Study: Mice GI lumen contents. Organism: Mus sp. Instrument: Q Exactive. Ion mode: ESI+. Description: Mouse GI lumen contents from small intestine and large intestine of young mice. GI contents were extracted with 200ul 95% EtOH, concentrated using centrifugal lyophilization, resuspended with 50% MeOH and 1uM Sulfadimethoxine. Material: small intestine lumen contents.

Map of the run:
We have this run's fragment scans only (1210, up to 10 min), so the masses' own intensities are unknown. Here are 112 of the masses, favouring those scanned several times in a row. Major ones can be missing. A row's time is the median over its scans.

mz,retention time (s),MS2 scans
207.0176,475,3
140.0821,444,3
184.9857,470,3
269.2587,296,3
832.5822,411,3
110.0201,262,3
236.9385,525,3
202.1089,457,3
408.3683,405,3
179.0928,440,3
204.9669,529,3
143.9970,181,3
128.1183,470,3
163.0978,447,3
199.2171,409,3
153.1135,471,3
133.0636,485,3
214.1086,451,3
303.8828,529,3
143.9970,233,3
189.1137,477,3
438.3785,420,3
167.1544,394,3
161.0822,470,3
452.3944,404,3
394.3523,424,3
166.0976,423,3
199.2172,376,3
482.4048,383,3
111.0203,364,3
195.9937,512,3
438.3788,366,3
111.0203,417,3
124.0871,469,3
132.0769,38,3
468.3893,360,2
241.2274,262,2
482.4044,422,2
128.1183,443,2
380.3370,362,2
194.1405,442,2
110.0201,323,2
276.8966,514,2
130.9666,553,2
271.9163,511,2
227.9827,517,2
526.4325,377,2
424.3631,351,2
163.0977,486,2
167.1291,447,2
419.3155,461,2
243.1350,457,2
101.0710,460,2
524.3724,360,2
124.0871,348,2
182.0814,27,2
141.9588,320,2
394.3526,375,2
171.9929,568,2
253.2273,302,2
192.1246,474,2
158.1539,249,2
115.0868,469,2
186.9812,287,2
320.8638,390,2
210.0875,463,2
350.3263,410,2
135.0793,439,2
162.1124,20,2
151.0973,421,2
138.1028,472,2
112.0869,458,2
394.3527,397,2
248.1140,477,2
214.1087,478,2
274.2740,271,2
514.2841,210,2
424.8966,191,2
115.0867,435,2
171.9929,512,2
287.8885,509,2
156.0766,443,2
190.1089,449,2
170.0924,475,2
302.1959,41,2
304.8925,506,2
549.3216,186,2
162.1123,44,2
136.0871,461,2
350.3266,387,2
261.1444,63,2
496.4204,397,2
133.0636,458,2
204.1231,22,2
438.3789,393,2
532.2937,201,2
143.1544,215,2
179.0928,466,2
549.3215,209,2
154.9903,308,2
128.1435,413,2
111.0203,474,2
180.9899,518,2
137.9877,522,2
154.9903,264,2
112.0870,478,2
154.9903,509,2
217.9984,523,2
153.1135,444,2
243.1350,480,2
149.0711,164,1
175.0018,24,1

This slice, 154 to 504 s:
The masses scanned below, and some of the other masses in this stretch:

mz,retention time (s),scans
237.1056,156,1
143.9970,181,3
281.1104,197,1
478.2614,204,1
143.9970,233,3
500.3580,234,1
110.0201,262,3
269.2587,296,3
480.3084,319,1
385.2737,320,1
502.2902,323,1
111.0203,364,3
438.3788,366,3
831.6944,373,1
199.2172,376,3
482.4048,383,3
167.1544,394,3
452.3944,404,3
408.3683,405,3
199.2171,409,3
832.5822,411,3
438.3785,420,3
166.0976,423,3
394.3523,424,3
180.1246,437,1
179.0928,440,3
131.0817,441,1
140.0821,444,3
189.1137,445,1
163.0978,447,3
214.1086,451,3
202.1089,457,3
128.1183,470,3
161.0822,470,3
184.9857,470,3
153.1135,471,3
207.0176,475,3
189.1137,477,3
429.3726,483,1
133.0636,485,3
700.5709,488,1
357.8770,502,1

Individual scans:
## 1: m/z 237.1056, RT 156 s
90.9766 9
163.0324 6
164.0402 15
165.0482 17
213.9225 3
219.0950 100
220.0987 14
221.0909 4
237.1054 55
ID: Precursor loses H2O to 219.0950. Candidate ion formulas, none certain: C12H17N2OS+, score 0.90. If right, neutral C12H16N2OS, [M+H]+. If C12H17N2OS+: fragment formulas: 219.0950 C12H15N2S+, 165.0482 C8H9N2S+, 163.0324 C8H7N2S+.

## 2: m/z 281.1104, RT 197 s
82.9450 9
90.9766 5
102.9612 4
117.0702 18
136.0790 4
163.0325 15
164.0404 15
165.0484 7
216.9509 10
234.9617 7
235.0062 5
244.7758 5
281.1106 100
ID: Ion formula C17H17N2S+; adduct and structure open. This ion alone may not settle the call. Estimated probability 0.96.
Peak formulas, by exact mass: m/z 117.0702 C9H9+; m/z 163.0325 C8H7N2S+; m/z 164.0404 C8H8N2S+•; m/z 165.0484 C8H9N2S+; m/z 281.1106 C17H17N2S+ precursor

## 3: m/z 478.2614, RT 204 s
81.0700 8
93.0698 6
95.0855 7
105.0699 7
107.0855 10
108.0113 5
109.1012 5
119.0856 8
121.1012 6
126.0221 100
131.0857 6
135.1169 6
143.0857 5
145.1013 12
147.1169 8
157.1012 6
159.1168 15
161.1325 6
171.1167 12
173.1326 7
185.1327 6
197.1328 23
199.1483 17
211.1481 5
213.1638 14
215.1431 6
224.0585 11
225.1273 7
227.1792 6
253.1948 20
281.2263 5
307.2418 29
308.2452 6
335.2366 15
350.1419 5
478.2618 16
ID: Ion formula C26H40NO5S+; adduct and structure open. Estimated probability 0.93. Likely class: Steroids and steroid derivatives. Possibly formed in the source.
Peak formulas, by exact mass: m/z 81.0700 C6H9+; m/z 93.0698 C7H9+; m/z 95.0855 C7H11+; m/z 105.0699 C8H9+; m/z 107.0855 C8H11+; m/z 108.0113 C2H6NO2S+; m/z 109.1012 C8H13+; m/z 119.0856 C9H11+; m/z 121.1012 C9H13+; m/z 126.0221 C2H8NO3S+; m/z 131.0857 C10H11+; m/z 135.1169 C10H15+; m/z 143.0857 C11H11+; m/z 145.1013 C11H13+; m/z 147.1169 C11H15+; m/z 157.1012 C12H13+; m/z 159.1168 C12H15+; m/z 161.1325 C12H17+; m/z 171.1167 C13H15+; m/z 173.1326 C13H17+; m/z 185.1327 C14H17+; m/z 197.1328 C15H17+; m/z 199.1483 C15H19+; m/z 211.1481 C16H19+; m/z 213.1638 C16H21+; m/z 215.1431 C15H19O+; m/z 224.0585 C7H14NO5S+; m/z 225.1273 C16H17O+; m/z 227.1792 C17H23+; m/z 253.1948 C19H25+; m/z 281.2263 C21H29+; m/z 307.2418 C23H31+; m/z 335.2366 C24H31O+; m/z 350.1419 C18H24NO4S+; m/z 478.2618 C26H40NO5S+ precursor

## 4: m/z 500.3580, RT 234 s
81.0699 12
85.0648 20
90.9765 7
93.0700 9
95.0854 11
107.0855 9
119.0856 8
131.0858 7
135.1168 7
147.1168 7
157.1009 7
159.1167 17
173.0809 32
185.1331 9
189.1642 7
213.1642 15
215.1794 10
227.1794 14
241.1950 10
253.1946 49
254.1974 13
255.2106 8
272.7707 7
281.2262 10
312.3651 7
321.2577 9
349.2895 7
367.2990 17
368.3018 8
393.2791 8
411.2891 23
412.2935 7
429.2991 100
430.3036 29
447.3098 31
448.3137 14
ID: Likely formula C27H46O7 ([M+NH4]+, ion C27H50NO7+). Estimated probability 0.95. Likely class: Steroids and steroid derivatives.
Possible structures for C27H46O7 [M+NH4]+ (probability): CC(CCC(O)C(CO)C(=O)O)C1CCC2C3C(O)CC4CC(O)CCC4(C)C3CC(O)C12C (in silico) 0.08; CC(CCC(O)C(C)C(=O)O)C1CCC2C3C(O)CC4CC(O)CC(O)C4(C)C3CC(O)C12C 0.03; none of these 0.89
Peak formulas, by exact mass: m/z 81.0699 C6H9+; m/z 85.0648 C5H9O+; m/z 93.0700 C7H9+; m/z 95.0854 C7H11+; m/z 107.0855 C8H11+; m/z 119.0856 C9H11+; m/z 131.0858 C10H11+; m/z 135.1168 C10H15+; m/z 147.1168 C11H15+; m/z 157.1009 C12H13+; m/z 159.1167 C12H15+; m/z 173.0809 C8H13O4+; m/z 185.1331 C14H17+; m/z 189.1642 C14H21+; m/z 213.1642 C16H21+; m/z 215.1794 C16H23+; m/z 227.1794 C17H23+; m/z 241.1950 C18H25+; m/z 253.1946 C19H25+; m/z 255.2106 C19H27+; m/z 321.2577 C24H33+; m/z 349.2895 C26H37+; m/z 367.2990 C26H39O+; m/z 411.2891 C27H39O3+; m/z 429.2991 C27H41O4+; m/z 447.3098 C27H43O5+

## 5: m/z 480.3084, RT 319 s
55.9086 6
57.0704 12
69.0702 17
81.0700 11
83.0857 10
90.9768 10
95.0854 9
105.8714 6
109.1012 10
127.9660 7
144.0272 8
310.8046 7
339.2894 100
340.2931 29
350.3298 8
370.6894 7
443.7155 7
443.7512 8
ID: Fragments are those of a lysophosphatidylethanolamine. Mass fits LPE 18:1, C23H46NO7P, as [M+H]+.
Peak formulas, by exact mass: m/z 57.0704 C4H9+; m/z 69.0702 C5H9+; m/z 81.0700 C6H9+; m/z 83.0857 C6H11+; m/z 95.0854 C7H11+; m/z 109.1012 C8H13+; m/z 339.2894 C21H39O3+

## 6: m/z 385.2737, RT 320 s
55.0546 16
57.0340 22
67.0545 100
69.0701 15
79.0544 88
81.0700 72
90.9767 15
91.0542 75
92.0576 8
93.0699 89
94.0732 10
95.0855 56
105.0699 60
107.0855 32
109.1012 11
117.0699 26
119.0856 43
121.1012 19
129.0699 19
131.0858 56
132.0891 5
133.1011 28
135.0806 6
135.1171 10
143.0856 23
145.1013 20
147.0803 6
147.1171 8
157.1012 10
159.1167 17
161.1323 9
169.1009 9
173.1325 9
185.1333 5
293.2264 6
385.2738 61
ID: Ion formula C25H37O3+; adduct and structure open. Estimated probability 0.99.
Peak formulas, by exact mass: m/z 55.0546 C4H7+; m/z 57.0340 C3H5O+; m/z 67.0545 C5H7+; m/z 69.0701 C5H9+; m/z 79.0544 C6H7+; m/z 81.0700 C6H9+; m/z 91.0542 C7H7+; m/z 93.0699 C7H9+; m/z 95.0855 C7H11+; m/z 105.0699 C8H9+; m/z 107.0855 C8H11+; m/z 109.1012 C8H13+; m/z 117.0699 C9H9+; m/z 119.0856 C9H11+; m/z 121.1012 C9H13+; m/z 129.0699 C10H9+; m/z 131.0858 C10H11+; m/z 133.1011 C10H13+; m/z 135.0806 C9H11O+; m/z 135.1171 C10H15+; m/z 143.0856 C11H11+; m/z 145.1013 C11H13+; m/z 147.0803 C10H11O+; m/z 147.1171 C11H15+; m/z 157.1012 C12H13+; m/z 159.1167 C12H15+; m/z 161.1323 C12H17+; m/z 169.1009 C13H13+; m/z 173.1325 C13H17+; m/z 185.1333 C14H17+; m/z 293.2264 C22H29+; m/z 385.2738 C25H37O3+ precursor

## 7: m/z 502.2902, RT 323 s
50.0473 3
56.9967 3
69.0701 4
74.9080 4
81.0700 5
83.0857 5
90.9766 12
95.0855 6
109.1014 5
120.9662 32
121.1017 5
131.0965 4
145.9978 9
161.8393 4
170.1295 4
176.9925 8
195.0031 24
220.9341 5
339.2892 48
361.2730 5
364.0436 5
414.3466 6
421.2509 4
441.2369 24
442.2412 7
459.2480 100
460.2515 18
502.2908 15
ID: Comes out with scan 5, and together they fit one molecule, C23H46NO7P, as [M+H]+ there and [M+Na]+ here. The ion is then C23H46NNaO7P+.
Peak formulas, by exact mass: m/z 69.0701 C5H9+; m/z 81.0700 C6H9+; m/z 83.0857 C6H11+; m/z 95.0855 C7H11+; m/z 109.1014 C8H13+; m/z 121.1017 C9H13+; m/z 145.9978 C2H6NNaO3P+; m/z 176.9925 C3H7NaO5P+; m/z 195.0031 C3H9NaO6P+; m/z 339.2892 C21H39O3+; m/z 441.2369 C21H39NaO6P+; m/z 459.2480 C21H41NaO7P+; m/z 502.2908 C23H46NNaO7P+ precursor

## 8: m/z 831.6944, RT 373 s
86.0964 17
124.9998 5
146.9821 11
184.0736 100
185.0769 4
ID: Tentative composition C47H96N2O7P+. This ion alone may not settle the call. Estimated probability 0.84.
Peak formulas, by exact mass: m/z 86.0964 C5H12N+; m/z 124.9998 C2H6O4P+; m/z 184.0736 C5H15NO4P+

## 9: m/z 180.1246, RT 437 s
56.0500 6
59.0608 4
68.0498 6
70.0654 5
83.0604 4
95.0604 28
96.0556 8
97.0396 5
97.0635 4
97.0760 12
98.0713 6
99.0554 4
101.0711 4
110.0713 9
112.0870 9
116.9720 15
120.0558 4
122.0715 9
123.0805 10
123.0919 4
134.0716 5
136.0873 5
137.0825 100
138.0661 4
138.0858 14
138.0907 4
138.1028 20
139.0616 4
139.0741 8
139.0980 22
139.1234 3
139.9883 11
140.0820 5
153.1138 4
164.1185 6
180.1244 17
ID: Ion formula C8H14N5+; adduct and structure open. Estimated probability 0.99.
Peak formulas, by exact mass: m/z 56.0500 C3H6N+; m/z 68.0498 C4H6N+; m/z 70.0654 C4H8N+; m/z 83.0604 C4H7N2+; m/z 95.0604 C5H7N2+; m/z 96.0556 C4H6N3+; m/z 97.0760 C5H9N2+; m/z 98.0713 C4H8N3+; m/z 110.0713 C5H8N3+; m/z 112.0870 C5H10N3+; m/z 122.0715 C6H8N3+; m/z 123.0919 C7H11N2+; m/z 134.0716 C7H8N3+; m/z 136.0873 C7H10N3+; m/z 137.0825 C6H9N4+; m/z 138.1028 C7H12N3+; m/z 139.0980 C6H11N4+; m/z 180.1244 C8H14N5+ precursor

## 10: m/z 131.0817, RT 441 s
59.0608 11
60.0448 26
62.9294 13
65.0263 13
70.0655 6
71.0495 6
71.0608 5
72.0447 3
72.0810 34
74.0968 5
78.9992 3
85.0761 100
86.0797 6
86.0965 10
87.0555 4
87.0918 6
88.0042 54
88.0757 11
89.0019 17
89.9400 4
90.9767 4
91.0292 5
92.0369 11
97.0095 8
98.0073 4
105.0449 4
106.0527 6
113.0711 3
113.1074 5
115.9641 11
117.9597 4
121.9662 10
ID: Likely formula C5H10N2O2 ([M+H]+, ion C5H11N2O2+). Estimated probability 0.90.
Peak formulas, by exact mass: m/z 59.0608 C2H7N2+; m/z 60.0448 C2H6NO+; m/z 65.0263 C4H3N+•; m/z 70.0655 C4H8N+; m/z 71.0495 C4H7O+; m/z 71.0608 C3H7N2+; m/z 72.0810 C4H10N+; m/z 85.0761 C4H9N2+; m/z 87.0555 C3H7N2O+; m/z 87.0918 C4H11N2+; m/z 88.0757 C4H10NO+

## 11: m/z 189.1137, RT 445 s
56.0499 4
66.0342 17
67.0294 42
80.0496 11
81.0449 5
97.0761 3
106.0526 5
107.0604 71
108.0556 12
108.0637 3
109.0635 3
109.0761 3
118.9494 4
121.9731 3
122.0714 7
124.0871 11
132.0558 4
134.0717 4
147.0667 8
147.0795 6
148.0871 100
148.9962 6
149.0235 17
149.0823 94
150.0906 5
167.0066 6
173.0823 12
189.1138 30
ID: Tentative composition C10H13N4+. Estimated probability 0.69.
Peak formulas, by exact mass: m/z 66.0342 C4H4N+; m/z 67.0294 C3H3N2+; m/z 80.0496 C5H6N+; m/z 81.0449 C4H5N2+; m/z 107.0604 C6H7N2+; m/z 108.0556 C5H6N3+; m/z 122.0714 C6H8N3+; m/z 124.0871 C6H10N3+; m/z 134.0717 C7H8N3+; m/z 147.0667 C7H7N4+; m/z 148.0871 C8H10N3+; m/z 149.0823 C7H9N4+; m/z 173.0823 C9H9N4+; m/z 189.1138 C10H13N4+ precursor

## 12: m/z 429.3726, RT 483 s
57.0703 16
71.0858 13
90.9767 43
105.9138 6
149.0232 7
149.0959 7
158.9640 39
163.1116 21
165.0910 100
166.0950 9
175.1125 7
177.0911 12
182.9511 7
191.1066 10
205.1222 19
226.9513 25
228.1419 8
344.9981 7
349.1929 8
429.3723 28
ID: Likely formula C29H48O2 ([M+H]+, ion C29H49O2+). Estimated probability 0.75. Likely class: Prenol lipids.
Possible structures (probability): Cc1c(C)c2c(c(C)c1O)CCC(C)(C=CCC(C)CCCC(C)CCCC(C)C)O2 as [M+H]+ 0.13; Cc1c(C)c2c(c(C)c1O)CCC(C)(CCCC(C)CCCC(C)CCCC(C)(C)O)O2 as [M+H-H2O]+ 0.07; 13-hydroxy-alpha-tocopherol, Cc1c(C)c2c(c(C)c1O)CCC(C)(CCCC(C)CCCC(C)CCCC(C)CO)O2 as [M+H-H2O]+ 0.04; none of these 0.76
Peak formulas, by exact mass: m/z 57.0703 C4H9+; m/z 71.0858 C5H11+; m/z 149.0959 C10H13O+; m/z 163.1116 C11H15O+; m/z 165.0910 C10H13O2+; m/z 175.1125 C12H15O+; m/z 177.0911 C11H13O2+; m/z 191.1066 C12H15O2+; m/z 205.1222 C13H17O2+; m/z 429.3723 C29H49O2+ precursor

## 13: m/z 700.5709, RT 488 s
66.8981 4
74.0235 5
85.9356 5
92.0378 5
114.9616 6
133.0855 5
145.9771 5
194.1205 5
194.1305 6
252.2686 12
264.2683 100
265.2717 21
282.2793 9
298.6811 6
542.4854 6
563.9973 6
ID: Lipid: HexCer 18:1;O2/16:0 (C40H77NO8, [M+H]+). Double-bond positions are not determined.
Peak formulas, by exact mass: m/z 74.0235 C2H4NO2+; m/z 252.2686 C17H34N+; m/z 264.2683 C18H34N+; m/z 282.2793 C18H36NO+

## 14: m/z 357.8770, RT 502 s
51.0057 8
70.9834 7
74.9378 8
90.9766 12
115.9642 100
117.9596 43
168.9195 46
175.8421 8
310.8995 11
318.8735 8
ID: Likely inorganic or metal-containing ion. Estimated probability 0.65.

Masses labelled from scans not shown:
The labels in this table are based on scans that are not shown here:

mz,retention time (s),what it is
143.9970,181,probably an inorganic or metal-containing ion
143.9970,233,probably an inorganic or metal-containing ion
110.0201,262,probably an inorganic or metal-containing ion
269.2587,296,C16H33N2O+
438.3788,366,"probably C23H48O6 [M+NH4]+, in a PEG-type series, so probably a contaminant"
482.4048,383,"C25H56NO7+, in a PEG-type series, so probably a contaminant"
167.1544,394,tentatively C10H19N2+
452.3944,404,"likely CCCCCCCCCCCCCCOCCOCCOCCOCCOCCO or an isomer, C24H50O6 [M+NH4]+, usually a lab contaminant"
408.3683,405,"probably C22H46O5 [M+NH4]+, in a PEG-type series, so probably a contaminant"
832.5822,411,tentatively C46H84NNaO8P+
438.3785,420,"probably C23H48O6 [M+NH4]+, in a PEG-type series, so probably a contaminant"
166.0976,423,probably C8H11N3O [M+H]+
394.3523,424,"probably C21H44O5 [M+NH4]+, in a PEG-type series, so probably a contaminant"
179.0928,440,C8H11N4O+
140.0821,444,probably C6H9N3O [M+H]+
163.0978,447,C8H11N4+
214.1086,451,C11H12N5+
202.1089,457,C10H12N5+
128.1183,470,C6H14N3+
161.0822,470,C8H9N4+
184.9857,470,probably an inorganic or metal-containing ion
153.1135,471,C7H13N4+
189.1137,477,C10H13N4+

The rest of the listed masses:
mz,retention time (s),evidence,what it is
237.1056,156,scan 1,unknown
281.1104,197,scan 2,probably C17H17N2S+
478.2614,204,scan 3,C26H40NO5S+
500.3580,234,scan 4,probably C27H46O7 [M+NH4]+
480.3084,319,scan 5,"LPE 18:1, C23H46NO7P [M+H]+"
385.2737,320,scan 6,C25H37O3+
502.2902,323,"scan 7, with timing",probably [M+Na]+ of the molecule that gives 480.3084 (LPE 18:1)
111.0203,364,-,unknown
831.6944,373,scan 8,tentatively C47H96N2O7P+
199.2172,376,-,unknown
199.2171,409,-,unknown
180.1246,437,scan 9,C8H14N5+
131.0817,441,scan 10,probably C5H10N2O2 [M+H]+
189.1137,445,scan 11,tentatively C10H13N4+
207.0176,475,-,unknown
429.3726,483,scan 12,probably C29H48O2 [M+H]+
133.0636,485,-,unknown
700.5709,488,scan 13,"HexCer 18:1;O2/16:0, C40H77NO8 [M+H]+"
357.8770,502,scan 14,probably an inorganic or metal-containing ion

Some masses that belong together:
- At 319 s, 2 masses probably come from one molecule, LPE 18:1 (C23H46NO7P): 480.3084 [M+H]+ and 502.2902 [M+Na]+.